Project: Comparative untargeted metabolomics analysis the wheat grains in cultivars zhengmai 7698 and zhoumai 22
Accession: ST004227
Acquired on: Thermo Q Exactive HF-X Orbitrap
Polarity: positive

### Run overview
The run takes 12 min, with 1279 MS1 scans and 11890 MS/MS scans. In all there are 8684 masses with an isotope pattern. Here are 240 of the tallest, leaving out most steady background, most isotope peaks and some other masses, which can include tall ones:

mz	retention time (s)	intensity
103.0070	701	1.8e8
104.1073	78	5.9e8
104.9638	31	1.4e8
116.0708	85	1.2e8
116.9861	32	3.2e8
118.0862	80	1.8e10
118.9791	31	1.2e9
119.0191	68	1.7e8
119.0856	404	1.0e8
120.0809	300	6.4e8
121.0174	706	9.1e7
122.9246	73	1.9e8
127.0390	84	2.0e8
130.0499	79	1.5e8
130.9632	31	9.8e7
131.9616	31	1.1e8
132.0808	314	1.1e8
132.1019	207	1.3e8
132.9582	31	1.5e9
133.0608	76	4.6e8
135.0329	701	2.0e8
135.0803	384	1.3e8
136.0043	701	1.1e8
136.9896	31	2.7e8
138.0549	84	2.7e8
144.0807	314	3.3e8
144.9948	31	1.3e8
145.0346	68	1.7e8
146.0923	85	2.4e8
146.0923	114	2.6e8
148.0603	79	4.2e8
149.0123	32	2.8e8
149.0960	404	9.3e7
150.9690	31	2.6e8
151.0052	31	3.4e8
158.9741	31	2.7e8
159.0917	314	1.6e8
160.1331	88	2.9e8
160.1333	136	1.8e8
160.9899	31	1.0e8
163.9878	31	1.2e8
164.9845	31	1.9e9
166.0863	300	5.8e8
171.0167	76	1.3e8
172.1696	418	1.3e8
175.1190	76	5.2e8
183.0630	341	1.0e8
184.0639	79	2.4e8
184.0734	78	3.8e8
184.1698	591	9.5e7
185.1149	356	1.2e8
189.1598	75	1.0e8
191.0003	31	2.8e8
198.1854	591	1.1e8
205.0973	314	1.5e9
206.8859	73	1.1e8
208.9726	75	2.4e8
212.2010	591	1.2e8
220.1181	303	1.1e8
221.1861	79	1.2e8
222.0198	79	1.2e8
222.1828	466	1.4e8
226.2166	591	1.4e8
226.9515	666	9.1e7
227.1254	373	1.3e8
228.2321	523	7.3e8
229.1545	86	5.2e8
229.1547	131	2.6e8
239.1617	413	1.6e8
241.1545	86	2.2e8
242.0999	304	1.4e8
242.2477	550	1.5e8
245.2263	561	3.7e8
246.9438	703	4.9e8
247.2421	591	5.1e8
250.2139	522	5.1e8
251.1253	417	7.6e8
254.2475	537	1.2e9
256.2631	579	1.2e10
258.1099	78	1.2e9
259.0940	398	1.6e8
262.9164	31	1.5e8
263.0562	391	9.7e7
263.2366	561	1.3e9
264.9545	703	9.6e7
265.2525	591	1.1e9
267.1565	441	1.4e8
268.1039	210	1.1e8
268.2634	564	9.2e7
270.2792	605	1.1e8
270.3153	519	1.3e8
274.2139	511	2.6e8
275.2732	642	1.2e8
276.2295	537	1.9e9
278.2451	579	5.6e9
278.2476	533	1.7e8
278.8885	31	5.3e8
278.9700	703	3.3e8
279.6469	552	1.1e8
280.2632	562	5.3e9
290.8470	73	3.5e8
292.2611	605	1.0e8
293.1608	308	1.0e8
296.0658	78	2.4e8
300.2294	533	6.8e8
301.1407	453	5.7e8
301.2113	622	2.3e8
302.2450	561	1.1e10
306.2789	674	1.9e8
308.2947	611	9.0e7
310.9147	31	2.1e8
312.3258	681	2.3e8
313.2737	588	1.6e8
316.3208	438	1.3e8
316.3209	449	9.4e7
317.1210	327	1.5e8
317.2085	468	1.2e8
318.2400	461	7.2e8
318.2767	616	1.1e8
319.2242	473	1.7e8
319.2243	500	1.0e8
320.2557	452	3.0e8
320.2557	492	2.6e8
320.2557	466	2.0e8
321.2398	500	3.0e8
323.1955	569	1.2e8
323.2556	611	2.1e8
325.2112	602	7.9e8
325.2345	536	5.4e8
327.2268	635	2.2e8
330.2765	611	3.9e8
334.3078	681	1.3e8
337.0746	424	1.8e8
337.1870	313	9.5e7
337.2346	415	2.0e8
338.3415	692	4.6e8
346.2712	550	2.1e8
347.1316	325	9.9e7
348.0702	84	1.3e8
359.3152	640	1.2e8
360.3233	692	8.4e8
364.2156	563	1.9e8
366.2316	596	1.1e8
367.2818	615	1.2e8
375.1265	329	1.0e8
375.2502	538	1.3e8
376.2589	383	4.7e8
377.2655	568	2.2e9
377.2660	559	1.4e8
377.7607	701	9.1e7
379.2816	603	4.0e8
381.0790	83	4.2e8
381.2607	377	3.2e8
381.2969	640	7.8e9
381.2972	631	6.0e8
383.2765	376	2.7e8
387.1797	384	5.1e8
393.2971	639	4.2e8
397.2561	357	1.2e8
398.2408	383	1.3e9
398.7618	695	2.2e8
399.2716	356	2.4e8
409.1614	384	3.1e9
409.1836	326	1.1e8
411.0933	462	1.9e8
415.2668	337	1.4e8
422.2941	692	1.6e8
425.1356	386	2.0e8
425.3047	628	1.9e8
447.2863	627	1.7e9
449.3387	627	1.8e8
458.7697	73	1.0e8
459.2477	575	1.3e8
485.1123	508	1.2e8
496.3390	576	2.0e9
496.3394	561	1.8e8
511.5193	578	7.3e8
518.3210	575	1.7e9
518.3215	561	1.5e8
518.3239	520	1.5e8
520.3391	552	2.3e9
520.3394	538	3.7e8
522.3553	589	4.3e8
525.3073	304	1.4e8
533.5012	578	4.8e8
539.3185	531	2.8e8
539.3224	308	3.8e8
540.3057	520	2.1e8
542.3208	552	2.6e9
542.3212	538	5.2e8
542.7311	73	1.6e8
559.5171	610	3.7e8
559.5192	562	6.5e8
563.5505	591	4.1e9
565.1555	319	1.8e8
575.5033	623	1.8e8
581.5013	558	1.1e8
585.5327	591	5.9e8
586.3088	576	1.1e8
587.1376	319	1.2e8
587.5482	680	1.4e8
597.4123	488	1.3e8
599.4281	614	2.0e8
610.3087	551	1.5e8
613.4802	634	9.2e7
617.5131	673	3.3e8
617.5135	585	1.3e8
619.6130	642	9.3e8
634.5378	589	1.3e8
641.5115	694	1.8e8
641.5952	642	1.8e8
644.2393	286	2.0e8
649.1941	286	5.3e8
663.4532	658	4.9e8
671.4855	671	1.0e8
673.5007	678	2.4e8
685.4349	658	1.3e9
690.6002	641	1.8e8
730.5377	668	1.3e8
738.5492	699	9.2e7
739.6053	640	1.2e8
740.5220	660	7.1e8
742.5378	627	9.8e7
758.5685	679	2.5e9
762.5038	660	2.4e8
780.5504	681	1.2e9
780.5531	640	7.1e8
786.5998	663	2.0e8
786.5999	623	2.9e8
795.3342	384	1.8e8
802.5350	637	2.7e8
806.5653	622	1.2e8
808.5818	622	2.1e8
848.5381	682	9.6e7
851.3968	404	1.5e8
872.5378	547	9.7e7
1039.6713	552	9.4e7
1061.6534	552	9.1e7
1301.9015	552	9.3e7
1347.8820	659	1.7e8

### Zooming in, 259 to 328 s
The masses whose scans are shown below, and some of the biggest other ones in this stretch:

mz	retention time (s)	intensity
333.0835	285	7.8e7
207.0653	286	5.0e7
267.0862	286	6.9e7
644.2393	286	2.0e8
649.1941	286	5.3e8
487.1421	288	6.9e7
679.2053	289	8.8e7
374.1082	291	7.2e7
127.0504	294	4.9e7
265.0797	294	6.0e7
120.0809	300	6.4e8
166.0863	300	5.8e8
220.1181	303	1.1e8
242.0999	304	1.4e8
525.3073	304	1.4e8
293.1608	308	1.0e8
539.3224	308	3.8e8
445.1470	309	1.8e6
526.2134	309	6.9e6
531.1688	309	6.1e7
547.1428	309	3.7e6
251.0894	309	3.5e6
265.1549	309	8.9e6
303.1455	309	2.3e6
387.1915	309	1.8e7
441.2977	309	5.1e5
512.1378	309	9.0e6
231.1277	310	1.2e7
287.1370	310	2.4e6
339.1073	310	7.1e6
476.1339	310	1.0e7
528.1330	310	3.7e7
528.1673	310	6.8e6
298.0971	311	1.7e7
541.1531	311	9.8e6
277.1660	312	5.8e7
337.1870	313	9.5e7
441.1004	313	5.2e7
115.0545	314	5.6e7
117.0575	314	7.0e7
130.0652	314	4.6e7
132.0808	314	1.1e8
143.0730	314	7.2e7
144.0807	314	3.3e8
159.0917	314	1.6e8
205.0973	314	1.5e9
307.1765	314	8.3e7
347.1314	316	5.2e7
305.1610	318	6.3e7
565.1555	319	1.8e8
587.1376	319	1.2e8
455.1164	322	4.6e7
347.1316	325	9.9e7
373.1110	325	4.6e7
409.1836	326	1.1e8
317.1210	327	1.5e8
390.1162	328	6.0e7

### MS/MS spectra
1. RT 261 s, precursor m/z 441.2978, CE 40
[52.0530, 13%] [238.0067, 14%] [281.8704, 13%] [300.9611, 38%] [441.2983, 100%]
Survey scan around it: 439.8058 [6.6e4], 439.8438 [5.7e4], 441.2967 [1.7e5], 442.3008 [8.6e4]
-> Best ion formula, uncertain: C26H42NaO4+. Another ion of the same compound would help confirm this.

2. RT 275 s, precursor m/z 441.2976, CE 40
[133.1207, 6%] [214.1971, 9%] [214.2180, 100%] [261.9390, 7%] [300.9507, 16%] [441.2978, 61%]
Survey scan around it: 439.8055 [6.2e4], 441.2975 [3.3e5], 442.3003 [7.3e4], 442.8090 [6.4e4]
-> Best ion formula, uncertain: C26H42NaO4+. Another ion of the same compound would help confirm this. Some main peaks are unassigned, so the spectrum may be mixed.

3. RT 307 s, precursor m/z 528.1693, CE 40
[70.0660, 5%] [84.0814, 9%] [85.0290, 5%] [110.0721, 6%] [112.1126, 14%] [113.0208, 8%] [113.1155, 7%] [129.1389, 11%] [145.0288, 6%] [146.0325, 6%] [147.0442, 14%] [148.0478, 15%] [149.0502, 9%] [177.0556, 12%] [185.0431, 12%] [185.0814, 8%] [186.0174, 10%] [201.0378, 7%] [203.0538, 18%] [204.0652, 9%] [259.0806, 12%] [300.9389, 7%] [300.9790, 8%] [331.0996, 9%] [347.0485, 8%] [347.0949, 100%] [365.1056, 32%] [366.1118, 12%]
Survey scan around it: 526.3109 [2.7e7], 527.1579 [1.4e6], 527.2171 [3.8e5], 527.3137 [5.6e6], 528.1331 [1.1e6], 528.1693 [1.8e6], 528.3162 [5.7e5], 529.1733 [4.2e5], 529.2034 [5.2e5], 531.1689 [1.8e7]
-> Likely formula C21H31NO13 ([M+Na]+, ion C21H31NNaO13+). Confidence 0.94.
Peak formulas, by exact mass:
m/z 70.0660 C4H8N+
m/z 84.0814 C5H10N+
m/z 85.0290 C4H5O2+
m/z 112.1126 C7H14N+
m/z 113.0208 C3H6NaO3+
m/z 145.0288 C9H5O2+
m/z 147.0442 C9H7O2+
m/z 177.0556 C10H9O3+
m/z 185.0431 C6H10NaO5+
m/z 185.0814 C9H13O4+
m/z 186.0174 C8H5NNaO3+
m/z 201.0378 C6H10NaO6+
m/z 203.0538 C6H12NaO6+
m/z 204.0652 C11H10NO3+
m/z 259.0806 C9H16NaO7+
m/z 331.0996 C12H20NaO9+
m/z 347.0949 C12H20NaO10+
m/z 365.1056 C12H22NaO11+

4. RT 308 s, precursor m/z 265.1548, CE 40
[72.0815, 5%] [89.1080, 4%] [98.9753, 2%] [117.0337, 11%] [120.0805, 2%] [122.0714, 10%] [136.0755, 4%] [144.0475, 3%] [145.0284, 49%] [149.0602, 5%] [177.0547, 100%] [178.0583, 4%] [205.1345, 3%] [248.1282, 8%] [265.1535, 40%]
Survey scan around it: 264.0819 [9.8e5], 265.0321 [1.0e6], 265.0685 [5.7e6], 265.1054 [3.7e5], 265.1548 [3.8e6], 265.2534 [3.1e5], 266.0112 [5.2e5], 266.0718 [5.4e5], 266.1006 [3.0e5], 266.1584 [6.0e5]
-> C14H20N2O3, [M+H]+: Feruloylputrescine or an isomer (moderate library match). O=C(C=Cc1ccc(O)c(OC)c1)NCCCCN.
Peak formulas, by exact mass:
m/z 72.0815 C4H10N+
m/z 89.1080 C4H13N2+
m/z 117.0337 C8H5O+
m/z 145.0284 C9H5O2+
m/z 149.0602 C9H9O2+
m/z 177.0547 C10H9O3+ (C4H12N2 lost)
m/z 248.1282 C14H18NO3+ (NH3 lost)
m/z 265.1535 C14H21N2O3+ (precursor)

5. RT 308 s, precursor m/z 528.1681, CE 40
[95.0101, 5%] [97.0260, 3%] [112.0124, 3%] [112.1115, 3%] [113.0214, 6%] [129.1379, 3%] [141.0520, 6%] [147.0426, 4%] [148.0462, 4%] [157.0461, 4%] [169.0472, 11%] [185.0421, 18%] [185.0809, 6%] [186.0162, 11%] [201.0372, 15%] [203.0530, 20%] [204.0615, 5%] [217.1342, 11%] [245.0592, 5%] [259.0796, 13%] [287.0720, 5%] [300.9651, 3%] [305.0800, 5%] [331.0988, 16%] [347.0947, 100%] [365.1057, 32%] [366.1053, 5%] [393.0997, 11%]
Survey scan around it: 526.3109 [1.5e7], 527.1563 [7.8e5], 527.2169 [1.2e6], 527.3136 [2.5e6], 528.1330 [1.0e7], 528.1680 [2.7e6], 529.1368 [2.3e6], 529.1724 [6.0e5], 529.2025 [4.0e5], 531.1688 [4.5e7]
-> Likely formula C21H31NO13 ([M+Na]+, ion C21H31NNaO13+). A better scan would help confirm this. Confidence 0.89. The spectrum may be mixed.
Peak formulas, by exact mass:
m/z 95.0101 C3H4NaO2+
m/z 113.0214 C3H6NaO3+
m/z 141.0520 C5H10NaO3+
m/z 169.0472 C6H10NaO4+
m/z 185.0421 C6H10NaO5+
m/z 185.0809 C9H13O4+
m/z 186.0162 C8H5NNaO3+
m/z 201.0372 C6H10NaO6+
m/z 203.0530 C6H12NaO6+
m/z 259.0796 C9H16NaO7+
m/z 287.0720 C19H11O3+
m/z 347.0947 C12H20NaO10+
m/z 365.1057 C12H22NaO11+
m/z 366.1053 C13H20NO11+
m/z 393.0997 C13H22NaO12+

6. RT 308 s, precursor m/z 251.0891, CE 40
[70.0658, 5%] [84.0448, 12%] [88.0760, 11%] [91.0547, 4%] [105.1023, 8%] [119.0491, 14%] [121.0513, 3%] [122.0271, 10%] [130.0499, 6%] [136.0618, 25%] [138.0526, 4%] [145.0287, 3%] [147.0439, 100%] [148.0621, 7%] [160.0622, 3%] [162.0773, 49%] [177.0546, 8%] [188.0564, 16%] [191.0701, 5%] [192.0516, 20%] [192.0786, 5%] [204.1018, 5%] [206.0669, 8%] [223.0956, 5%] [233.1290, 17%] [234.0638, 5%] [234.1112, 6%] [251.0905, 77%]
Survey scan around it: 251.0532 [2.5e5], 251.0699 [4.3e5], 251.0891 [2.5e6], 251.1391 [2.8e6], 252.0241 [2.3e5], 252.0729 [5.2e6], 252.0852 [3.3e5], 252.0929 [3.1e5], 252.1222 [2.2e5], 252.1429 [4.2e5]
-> Fragments with one fitting formula: 148.0621 C6H6N5+, 130.0499 C5H8NO3+, 105.1023 C4H13N2O+, 88.0760 C4H10NO+, 84.0448 C4H6NO+, 70.0658 C4H8N+. The spectrum may be mixed.

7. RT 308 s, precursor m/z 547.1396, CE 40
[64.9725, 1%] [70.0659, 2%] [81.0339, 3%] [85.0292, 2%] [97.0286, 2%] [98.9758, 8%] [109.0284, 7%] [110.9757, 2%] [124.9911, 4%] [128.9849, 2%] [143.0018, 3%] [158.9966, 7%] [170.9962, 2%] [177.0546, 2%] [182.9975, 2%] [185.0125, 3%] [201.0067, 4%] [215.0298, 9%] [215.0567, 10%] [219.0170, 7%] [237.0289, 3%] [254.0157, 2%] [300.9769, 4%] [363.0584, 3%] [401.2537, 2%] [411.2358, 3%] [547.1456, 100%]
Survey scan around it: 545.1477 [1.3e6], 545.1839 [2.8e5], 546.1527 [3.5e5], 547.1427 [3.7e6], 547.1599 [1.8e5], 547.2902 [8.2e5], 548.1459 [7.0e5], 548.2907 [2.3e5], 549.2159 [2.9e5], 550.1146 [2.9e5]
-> Fragments with one fitting formula: 97.0286 C5H5O2+, 85.0292 C4H5O2+, 81.0339 C5H5O+, 70.0659 C4H8N+. Often a marker: 70.0659 (proline immonium); isomers are possible.

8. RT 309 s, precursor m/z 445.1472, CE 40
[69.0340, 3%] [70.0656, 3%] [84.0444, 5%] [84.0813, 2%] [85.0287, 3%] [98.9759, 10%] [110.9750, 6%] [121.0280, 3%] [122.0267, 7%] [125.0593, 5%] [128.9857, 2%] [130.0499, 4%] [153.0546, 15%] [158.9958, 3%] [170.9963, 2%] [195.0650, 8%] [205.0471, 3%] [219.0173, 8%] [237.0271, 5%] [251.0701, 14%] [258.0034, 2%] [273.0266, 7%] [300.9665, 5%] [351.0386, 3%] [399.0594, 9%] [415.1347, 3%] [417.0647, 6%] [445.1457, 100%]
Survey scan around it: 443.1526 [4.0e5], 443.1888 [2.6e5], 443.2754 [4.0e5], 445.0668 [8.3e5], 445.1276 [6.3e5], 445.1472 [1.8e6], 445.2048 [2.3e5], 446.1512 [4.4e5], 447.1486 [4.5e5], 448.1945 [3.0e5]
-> Fragments with one fitting formula: 130.0499 C5H8NO3+, 85.0287 C4H5O2+, 84.0813 C5H10N+, 84.0444 C4H6NO+, 70.0656 C4H8N+, 69.0340 C4H5O+. Often a marker: 84.0444 (glutamate or glutamine fragment), 70.0656 (proline immonium); isomers are possible.

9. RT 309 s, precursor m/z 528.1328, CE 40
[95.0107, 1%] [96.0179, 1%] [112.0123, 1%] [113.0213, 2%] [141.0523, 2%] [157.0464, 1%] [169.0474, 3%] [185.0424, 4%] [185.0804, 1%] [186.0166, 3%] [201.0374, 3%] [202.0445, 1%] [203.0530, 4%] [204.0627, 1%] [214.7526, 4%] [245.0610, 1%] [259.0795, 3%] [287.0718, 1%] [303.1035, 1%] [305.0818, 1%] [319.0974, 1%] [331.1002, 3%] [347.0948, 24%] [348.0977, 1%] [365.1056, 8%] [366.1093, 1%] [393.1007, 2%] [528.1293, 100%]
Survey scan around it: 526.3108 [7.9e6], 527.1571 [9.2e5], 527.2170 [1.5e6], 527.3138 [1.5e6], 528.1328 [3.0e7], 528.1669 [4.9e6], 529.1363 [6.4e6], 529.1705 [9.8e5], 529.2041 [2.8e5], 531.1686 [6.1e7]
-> Ranked ion formulas (unconfirmed): C20H27NNaO14+ 0.40.

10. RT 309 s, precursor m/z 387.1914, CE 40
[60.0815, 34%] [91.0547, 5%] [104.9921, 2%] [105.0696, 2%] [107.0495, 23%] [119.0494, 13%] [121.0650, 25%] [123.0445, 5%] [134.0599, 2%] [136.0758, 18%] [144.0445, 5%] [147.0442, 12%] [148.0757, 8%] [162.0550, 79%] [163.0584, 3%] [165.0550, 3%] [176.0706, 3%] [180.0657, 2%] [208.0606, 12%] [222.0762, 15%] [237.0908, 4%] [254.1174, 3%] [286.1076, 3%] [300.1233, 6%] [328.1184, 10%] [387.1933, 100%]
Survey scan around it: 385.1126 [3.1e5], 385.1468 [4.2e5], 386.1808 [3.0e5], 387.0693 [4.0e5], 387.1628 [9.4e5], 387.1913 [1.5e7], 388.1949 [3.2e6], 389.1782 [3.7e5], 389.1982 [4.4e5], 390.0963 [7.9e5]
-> Likely formula C21H27N2O5 ([M]+, ion C21H27N2O5+). Confidence 0.90.
Chance of each structure for C21H27N2O5 [M]+:
C[N+](C)(C)C(Cc1ccc(O)cc1)C(=O)NC(Cc1ccc(O)cc1)C(=O)O (in silico) (0.22)
none of these (0.78)
Peak formulas, by exact mass:
m/z 60.0815 C3H10N+
m/z 91.0547 C7H7+
m/z 107.0495 C7H7O+
m/z 119.0494 C8H7O+
m/z 121.0650 C8H9O+
m/z 123.0445 C7H7O2+
m/z 136.0758 C8H10NO+
m/z 144.0445 C9H6NO+
m/z 147.0442 C9H7O2+
m/z 148.0757 C9H10NO+
m/z 162.0550 C9H8NO2+
m/z 208.0606 C10H10NO4+
m/z 222.0762 C11H12NO4+
m/z 237.0908 C16H13O2+
m/z 254.1174 C16H16NO2+
m/z 286.1076 C16H16NO4+
m/z 300.1233 C17H18NO4+ (C4H9NO lost)
m/z 328.1184 C18H18NO5+ (C3H9N lost)
m/z 387.1933 C21H27N2O5+ (precursor)

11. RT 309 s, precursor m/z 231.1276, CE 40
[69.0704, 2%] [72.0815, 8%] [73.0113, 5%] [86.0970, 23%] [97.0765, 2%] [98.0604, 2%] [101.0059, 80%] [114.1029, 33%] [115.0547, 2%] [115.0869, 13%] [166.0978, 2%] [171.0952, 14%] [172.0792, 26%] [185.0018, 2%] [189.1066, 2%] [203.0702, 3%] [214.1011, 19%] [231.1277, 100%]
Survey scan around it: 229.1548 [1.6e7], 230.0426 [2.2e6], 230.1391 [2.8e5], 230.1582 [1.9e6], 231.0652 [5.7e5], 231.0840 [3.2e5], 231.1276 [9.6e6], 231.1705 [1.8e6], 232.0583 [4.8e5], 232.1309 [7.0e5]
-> Likely formula C9H18N4OS ([M+H]+, ion C9H19N4OS+). Confidence 0.99.
Chance of each structure for C9H18N4OS [M+H]+:
CSC=CC(=O)NCCCCNC(=N)N (in silico) (0.16)
CSC=CC(=O)NC(=N)NCCCCN (in silico) (0.04)
none of these (0.80)
Peak formulas, by exact mass:
m/z 72.0815 C4H10N+
m/z 73.0113 C3H5S+
m/z 86.0970 C5H12N+
m/z 101.0059 C4H5OS+
m/z 114.1029 C5H12N3+
m/z 115.0869 C5H11N2O+
m/z 171.0952 C8H15N2S+ (CH4N2O lost)
m/z 172.0792 C8H14NOS+ (CH5N3 lost)
m/z 214.1011 C9H16N3OS+ (NH3 lost)
m/z 231.1277 C9H19N4OS+ (precursor)

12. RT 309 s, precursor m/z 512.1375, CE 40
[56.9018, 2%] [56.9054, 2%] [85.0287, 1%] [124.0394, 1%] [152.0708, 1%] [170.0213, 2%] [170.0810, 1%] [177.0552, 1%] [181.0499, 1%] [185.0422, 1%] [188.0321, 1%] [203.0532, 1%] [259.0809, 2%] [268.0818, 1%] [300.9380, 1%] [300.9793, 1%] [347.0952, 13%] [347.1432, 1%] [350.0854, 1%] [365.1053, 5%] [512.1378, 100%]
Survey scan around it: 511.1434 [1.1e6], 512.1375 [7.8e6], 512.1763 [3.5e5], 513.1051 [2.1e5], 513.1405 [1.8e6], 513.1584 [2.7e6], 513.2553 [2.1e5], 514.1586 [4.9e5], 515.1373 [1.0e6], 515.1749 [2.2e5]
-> Likely formula C20H27NO13 ([M+Na]+, ion C20H27NNaO13+). Confidence 0.98.
Peak formulas, by exact mass:
m/z 85.0287 C4H5O2+
m/z 124.0394 C6H6NO2+
m/z 152.0708 C8H10NO2+
m/z 170.0213 C8H5NNaO2+
m/z 170.0810 C8H12NO3+
m/z 177.0552 C10H9O3+
m/z 181.0499 C9H9O4+
m/z 185.0422 C6H10NaO5+
m/z 188.0321 C8H7NNaO3+
m/z 203.0532 C6H12NaO6+
m/z 259.0809 C11H15O7+
m/z 268.0818 C12H14NO6+
m/z 347.0952 C12H20NaO10+
m/z 350.0854 C14H17NNaO8+
m/z 365.1053 C12H22NaO11+
m/z 512.1378 C20H27NNaO13+ (precursor)

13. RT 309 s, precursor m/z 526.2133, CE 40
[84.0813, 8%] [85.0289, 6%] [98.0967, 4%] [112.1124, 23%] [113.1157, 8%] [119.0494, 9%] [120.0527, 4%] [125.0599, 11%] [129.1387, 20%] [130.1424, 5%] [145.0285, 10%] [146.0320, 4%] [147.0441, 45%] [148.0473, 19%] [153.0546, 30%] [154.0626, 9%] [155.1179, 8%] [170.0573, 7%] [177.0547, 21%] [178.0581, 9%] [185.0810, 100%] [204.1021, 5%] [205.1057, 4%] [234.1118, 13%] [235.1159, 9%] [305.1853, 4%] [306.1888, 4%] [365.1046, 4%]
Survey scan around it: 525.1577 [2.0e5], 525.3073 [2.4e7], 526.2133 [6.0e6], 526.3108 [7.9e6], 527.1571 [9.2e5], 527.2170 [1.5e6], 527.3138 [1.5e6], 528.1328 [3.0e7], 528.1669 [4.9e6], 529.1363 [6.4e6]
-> Ion formula C21H36NO14+; adduct and structure open. Confidence 0.99.
Peak formulas, by exact mass:
m/z 85.0289 C4H5O2+
m/z 119.0494 C8H7O+
m/z 125.0599 C7H9O2+
m/z 145.0285 C9H5O2+
m/z 147.0441 C9H7O2+
m/z 153.0546 C8H9O3+
m/z 177.0547 C10H9O3+
m/z 185.0810 C9H13O4+
m/z 204.1021 C12H14NO2+

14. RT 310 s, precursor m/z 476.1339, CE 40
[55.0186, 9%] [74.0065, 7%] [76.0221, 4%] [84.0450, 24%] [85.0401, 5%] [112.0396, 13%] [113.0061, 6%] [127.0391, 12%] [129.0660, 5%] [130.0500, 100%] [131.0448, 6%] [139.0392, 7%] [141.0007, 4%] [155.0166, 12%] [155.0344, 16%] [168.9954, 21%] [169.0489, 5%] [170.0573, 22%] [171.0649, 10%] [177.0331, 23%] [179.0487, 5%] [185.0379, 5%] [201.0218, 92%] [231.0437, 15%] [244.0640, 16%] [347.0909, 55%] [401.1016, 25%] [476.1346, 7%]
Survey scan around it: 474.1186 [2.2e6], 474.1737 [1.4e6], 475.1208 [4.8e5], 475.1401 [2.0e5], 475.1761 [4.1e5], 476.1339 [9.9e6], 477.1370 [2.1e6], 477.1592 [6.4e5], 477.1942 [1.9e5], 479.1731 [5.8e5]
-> Likely formula C18H25N3O10S ([M+H]+, ion C18H26N3O10S+). Confidence 0.97.
Peak formulas, by exact mass:
m/z 55.0186 C3H3O+
m/z 74.0065 C2H4NS+
m/z 76.0221 C2H6NS+
m/z 84.0450 C4H6NO+
m/z 85.0401 C3H5N2O+
m/z 112.0396 C5H6NO2+
m/z 113.0061 C5H5OS+
m/z 127.0391 C6H7O3+
m/z 129.0660 C5H9N2O2+
m/z 130.0500 C5H8NO3+
m/z 131.0448 C4H7N2O3+
m/z 139.0392 C7H7O3+
m/z 141.0007 C6H5O2S+
m/z 155.0166 C7H7O2S+
m/z 155.0344 C7H7O4+
m/z 168.9954 C7H5O3S+
m/z 170.0573 C6H8N3O3+
m/z 171.0649 C8H11O4+
m/z 185.0379 C7H9N2O2S+
m/z 201.0218 C8H9O4S+
m/z 244.0640 C10H14NO4S+
m/z 347.0909 C13H19N2O7S+
m/z 401.1016 C16H21N2O8S+ (C2H5NO2 lost)
m/z 476.1346 C18H26N3O10S+ (precursor)

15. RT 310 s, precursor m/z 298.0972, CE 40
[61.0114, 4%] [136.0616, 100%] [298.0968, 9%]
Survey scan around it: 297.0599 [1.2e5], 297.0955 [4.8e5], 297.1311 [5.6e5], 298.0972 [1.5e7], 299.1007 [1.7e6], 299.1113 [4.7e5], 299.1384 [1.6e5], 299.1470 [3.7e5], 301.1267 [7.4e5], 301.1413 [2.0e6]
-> C11H15N5O3S, seen as [M+H]+. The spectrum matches 5'-methylthioadenosine, CSCC1OC(n2cnc3c(N)ncnc32)C(O)C1O (MSI level 2).
Peak formulas, by exact mass:
m/z 61.0114 C2H5S+
m/z 136.0616 C5H6N5+ protonated adenine
m/z 298.0968 C11H16N5O3S+ (precursor)

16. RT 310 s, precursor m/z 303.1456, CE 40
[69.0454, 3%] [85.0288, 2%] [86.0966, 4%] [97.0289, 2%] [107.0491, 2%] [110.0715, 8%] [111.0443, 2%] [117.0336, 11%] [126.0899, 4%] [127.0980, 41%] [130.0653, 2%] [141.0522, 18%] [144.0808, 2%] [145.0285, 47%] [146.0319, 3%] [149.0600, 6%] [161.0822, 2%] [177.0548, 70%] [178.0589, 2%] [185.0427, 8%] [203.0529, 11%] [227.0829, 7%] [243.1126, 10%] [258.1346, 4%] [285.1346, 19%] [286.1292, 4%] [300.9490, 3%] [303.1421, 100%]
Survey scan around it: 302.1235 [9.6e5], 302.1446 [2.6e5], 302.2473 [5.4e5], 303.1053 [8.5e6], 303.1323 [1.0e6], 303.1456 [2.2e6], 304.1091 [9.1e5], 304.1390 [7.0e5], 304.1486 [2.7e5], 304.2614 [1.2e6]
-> Likely formula C15H18N4O3 ([M+H]+, ion C15H19N4O3+). Confidence 0.77. The spectrum may be mixed.
Peak formulas, by exact mass:
m/z 86.0966 C5H12N+
m/z 110.0715 C5H8N3+
m/z 117.0336 C8H5O+
m/z 127.0980 C5H11N4+
m/z 145.0285 C9H5O2+
m/z 149.0600 C9H9O2+
m/z 177.0548 C10H9O3+
m/z 227.0829 C13H11N2O2+ (C2H8N2O lost)
m/z 243.1126 C14H15N2O2+ (CH4N2O lost)
m/z 285.1346 C15H17N4O2+ (H2O lost)

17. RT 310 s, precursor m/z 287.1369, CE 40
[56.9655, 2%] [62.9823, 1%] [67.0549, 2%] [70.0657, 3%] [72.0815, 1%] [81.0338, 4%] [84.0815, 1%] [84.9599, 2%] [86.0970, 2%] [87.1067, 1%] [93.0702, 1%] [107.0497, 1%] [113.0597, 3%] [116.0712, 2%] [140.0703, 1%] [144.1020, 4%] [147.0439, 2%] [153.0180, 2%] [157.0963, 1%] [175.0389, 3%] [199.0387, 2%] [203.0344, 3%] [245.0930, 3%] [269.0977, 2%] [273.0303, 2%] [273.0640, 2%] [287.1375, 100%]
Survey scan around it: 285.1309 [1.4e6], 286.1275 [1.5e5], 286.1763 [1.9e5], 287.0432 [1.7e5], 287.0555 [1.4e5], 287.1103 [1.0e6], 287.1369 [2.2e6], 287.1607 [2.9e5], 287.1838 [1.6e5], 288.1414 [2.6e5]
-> Comes out with scan 4, and the two masses fit one molecule, C14H20N2O3, as [M+H]+ there and [M+Na]+ here. Likely Feruloylputrescine, COc1cc(C=CC(=O)NCCCCN)ccc1O (C14H20N2O3, [M+Na]+). Confidence 0.80. Class: Cinnamic acids and derivatives. Another ion of the same compound would help confirm this.
Peak formulas, by exact mass:
m/z 67.0549 C5H7+
m/z 70.0657 C4H8N+
m/z 72.0815 C4H10N+ from *CCCCN
m/z 81.0338 C5H5O+
m/z 84.0815 C5H10N+
m/z 86.0970 C5H12N+
m/z 93.0702 C7H9+
m/z 107.0497 C7H7O+
m/z 113.0597 C6H9O2+
m/z 116.0712 C5H10NO2+
m/z 140.0703 C7H10NO2+
m/z 144.1020 C7H14NO2+
m/z 147.0439 C9H7O2+ coumaroyl acylium
m/z 175.0389 C10H7O3+
m/z 287.1375 C14H20N2NaO3+ (precursor)

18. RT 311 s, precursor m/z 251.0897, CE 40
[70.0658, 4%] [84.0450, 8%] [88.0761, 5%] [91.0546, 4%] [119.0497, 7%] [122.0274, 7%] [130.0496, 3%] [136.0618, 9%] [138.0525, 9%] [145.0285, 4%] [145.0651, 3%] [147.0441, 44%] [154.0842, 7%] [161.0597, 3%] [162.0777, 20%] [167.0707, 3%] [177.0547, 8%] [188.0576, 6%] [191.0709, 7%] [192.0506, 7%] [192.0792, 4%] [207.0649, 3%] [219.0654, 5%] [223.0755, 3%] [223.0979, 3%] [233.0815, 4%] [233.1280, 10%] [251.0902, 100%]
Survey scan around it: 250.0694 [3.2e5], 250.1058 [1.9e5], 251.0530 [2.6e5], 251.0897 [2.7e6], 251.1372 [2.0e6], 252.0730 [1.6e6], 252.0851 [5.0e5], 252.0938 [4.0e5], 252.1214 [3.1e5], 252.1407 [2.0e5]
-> Fragments with one fitting formula: 130.0496 C5H8NO3+, 91.0546 C7H7+, 88.0761 C4H10NO+, 84.0450 C4H6NO+, 70.0658 C4H8N+. Often a marker: 84.0450 (glutamate or glutamine fragment); isomers are possible. The spectrum may be mixed.

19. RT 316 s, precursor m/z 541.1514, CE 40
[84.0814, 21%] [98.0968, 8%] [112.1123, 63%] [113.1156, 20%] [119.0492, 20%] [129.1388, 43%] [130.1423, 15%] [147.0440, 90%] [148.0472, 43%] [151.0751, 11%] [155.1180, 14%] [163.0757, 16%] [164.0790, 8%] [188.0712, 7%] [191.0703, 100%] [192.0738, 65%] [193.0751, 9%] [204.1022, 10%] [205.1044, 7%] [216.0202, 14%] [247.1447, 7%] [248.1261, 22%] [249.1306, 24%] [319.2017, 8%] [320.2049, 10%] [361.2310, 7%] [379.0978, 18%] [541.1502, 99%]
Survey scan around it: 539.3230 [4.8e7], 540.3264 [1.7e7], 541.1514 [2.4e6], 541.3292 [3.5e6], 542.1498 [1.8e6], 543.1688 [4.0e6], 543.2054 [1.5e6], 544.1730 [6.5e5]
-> Fragments with one fitting formula: 129.1388 C7H17N2+, 112.1123 C7H14N+, 98.0968 C6H12N+, 84.0814 C5H10N+. Often a marker: 84.0814 (lysine or pipecolate immonium); isomers are possible. The spectrum may be mixed.

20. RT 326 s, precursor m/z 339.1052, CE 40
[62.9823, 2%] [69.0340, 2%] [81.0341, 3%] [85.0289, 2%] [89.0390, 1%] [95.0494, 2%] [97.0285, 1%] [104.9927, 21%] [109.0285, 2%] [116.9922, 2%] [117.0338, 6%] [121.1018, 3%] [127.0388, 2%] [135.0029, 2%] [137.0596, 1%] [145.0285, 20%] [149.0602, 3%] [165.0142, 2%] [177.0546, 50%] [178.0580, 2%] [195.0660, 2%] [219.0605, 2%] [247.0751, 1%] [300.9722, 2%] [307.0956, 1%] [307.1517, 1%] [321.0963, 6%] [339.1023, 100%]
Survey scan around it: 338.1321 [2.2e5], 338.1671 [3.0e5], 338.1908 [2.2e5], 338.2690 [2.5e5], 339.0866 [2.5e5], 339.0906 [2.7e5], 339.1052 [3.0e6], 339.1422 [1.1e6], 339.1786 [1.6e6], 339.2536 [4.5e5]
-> Fragments with one fitting formula: 121.1018 C9H13+, 81.0341 C5H5O+. The spectrum may be mixed.

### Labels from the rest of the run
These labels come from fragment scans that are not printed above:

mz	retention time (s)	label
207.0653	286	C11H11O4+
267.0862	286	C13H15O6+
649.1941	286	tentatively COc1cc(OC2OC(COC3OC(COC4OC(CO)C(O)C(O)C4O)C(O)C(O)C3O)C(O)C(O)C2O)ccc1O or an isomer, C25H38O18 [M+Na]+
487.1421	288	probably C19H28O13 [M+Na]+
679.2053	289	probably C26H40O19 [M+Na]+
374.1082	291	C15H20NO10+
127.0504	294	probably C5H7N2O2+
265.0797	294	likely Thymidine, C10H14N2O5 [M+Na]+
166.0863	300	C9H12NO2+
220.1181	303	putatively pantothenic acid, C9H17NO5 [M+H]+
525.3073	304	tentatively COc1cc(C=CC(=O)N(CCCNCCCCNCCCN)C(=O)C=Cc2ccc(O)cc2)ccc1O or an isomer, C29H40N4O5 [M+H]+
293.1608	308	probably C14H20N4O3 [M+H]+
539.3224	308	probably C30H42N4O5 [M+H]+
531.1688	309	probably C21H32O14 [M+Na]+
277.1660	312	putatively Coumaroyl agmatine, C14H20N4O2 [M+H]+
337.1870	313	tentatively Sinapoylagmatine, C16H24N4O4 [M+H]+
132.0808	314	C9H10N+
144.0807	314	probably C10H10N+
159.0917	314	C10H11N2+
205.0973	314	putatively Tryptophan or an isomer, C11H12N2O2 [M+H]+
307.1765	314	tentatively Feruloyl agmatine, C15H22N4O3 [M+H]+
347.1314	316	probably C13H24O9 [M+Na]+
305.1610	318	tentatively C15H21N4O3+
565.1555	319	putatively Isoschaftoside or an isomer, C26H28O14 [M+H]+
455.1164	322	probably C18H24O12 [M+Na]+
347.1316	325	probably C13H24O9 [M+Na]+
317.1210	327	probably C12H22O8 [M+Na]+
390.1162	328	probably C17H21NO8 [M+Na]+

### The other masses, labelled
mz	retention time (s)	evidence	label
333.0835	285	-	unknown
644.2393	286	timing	probably [M+NH4]+ of the molecule that gives 649.1941 (C25H38O18)
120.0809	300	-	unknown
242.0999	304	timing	probably [M+Na]+ of the molecule that gives 220.1181 (putatively pantothenic acid)
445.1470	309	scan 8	unknown
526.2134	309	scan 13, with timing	probably [M+NH4]+ of the molecule that gives 531.1688 (C21H32O14)
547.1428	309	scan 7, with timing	probably [M+K]+ of the molecule that gives 531.1688 (C21H32O14)
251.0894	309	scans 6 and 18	unknown
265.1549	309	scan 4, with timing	probably [M+H]+ of the molecule that gives 287.1370 (likely Feruloylputrescine)
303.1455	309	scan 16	probably C15H18N4O3 [M+H]+ (the spectrum may be mixed)
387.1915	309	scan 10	probably C21H27N2O5 [M]+
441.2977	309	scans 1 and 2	tentatively C26H42NaO4+
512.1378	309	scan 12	probably C20H27NO13 [M+Na]+
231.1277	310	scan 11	probably C9H18N4OS [M+H]+
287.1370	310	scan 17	likely Feruloylputrescine, C14H20N2O3 [M+Na]+
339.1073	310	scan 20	unknown
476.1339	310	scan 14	probably C18H25N3O10S [M+H]+
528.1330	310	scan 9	unknown
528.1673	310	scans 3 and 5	probably C21H31NO13 [M+Na]+
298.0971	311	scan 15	putatively 5'-methylthioadenosine, C11H15N5O3S [M+H]+
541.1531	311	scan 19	unknown
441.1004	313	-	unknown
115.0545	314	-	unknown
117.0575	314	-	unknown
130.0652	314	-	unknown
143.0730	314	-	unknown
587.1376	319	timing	probably [M+Na]+ of the molecule that gives 565.1555 (putatively Isoschaftoside or an isomer)
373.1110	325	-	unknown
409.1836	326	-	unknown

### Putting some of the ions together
- At 286 s, 2 masses probably come from one molecule, tentatively COc1cc(OC2OC(COC3OC(COC4OC(CO)C(O)C(O)C4O)C(O)C(O)C3O)C(O)C(O)C2O)ccc1O or an isomer (C25H38O18): 649.1941 [M+Na]+ and 644.2393 [M+NH4]+.
- At 303 s, 2 masses probably come from one molecule, putatively pantothenic acid (C9H17NO5): 220.1181 [M+H]+ and 242.0999 [M+Na]+.
- At 309 s, 3 masses probably come from one molecule, C21H32O14: 531.1688 [M+Na]+, 526.2134 [M+NH4]+ and 547.1428 [M+K]+.
- At 310 s, 2 masses probably come from one molecule, likely Feruloylputrescine (C14H20N2O3): 287.1370 [M+Na]+ and 265.1549 [M+H]+.
- At 319 s, 2 masses probably come from one molecule, putatively Isoschaftoside or an isomer (C26H28O14): 565.1555 [M+H]+ and 587.1376 [M+Na]+.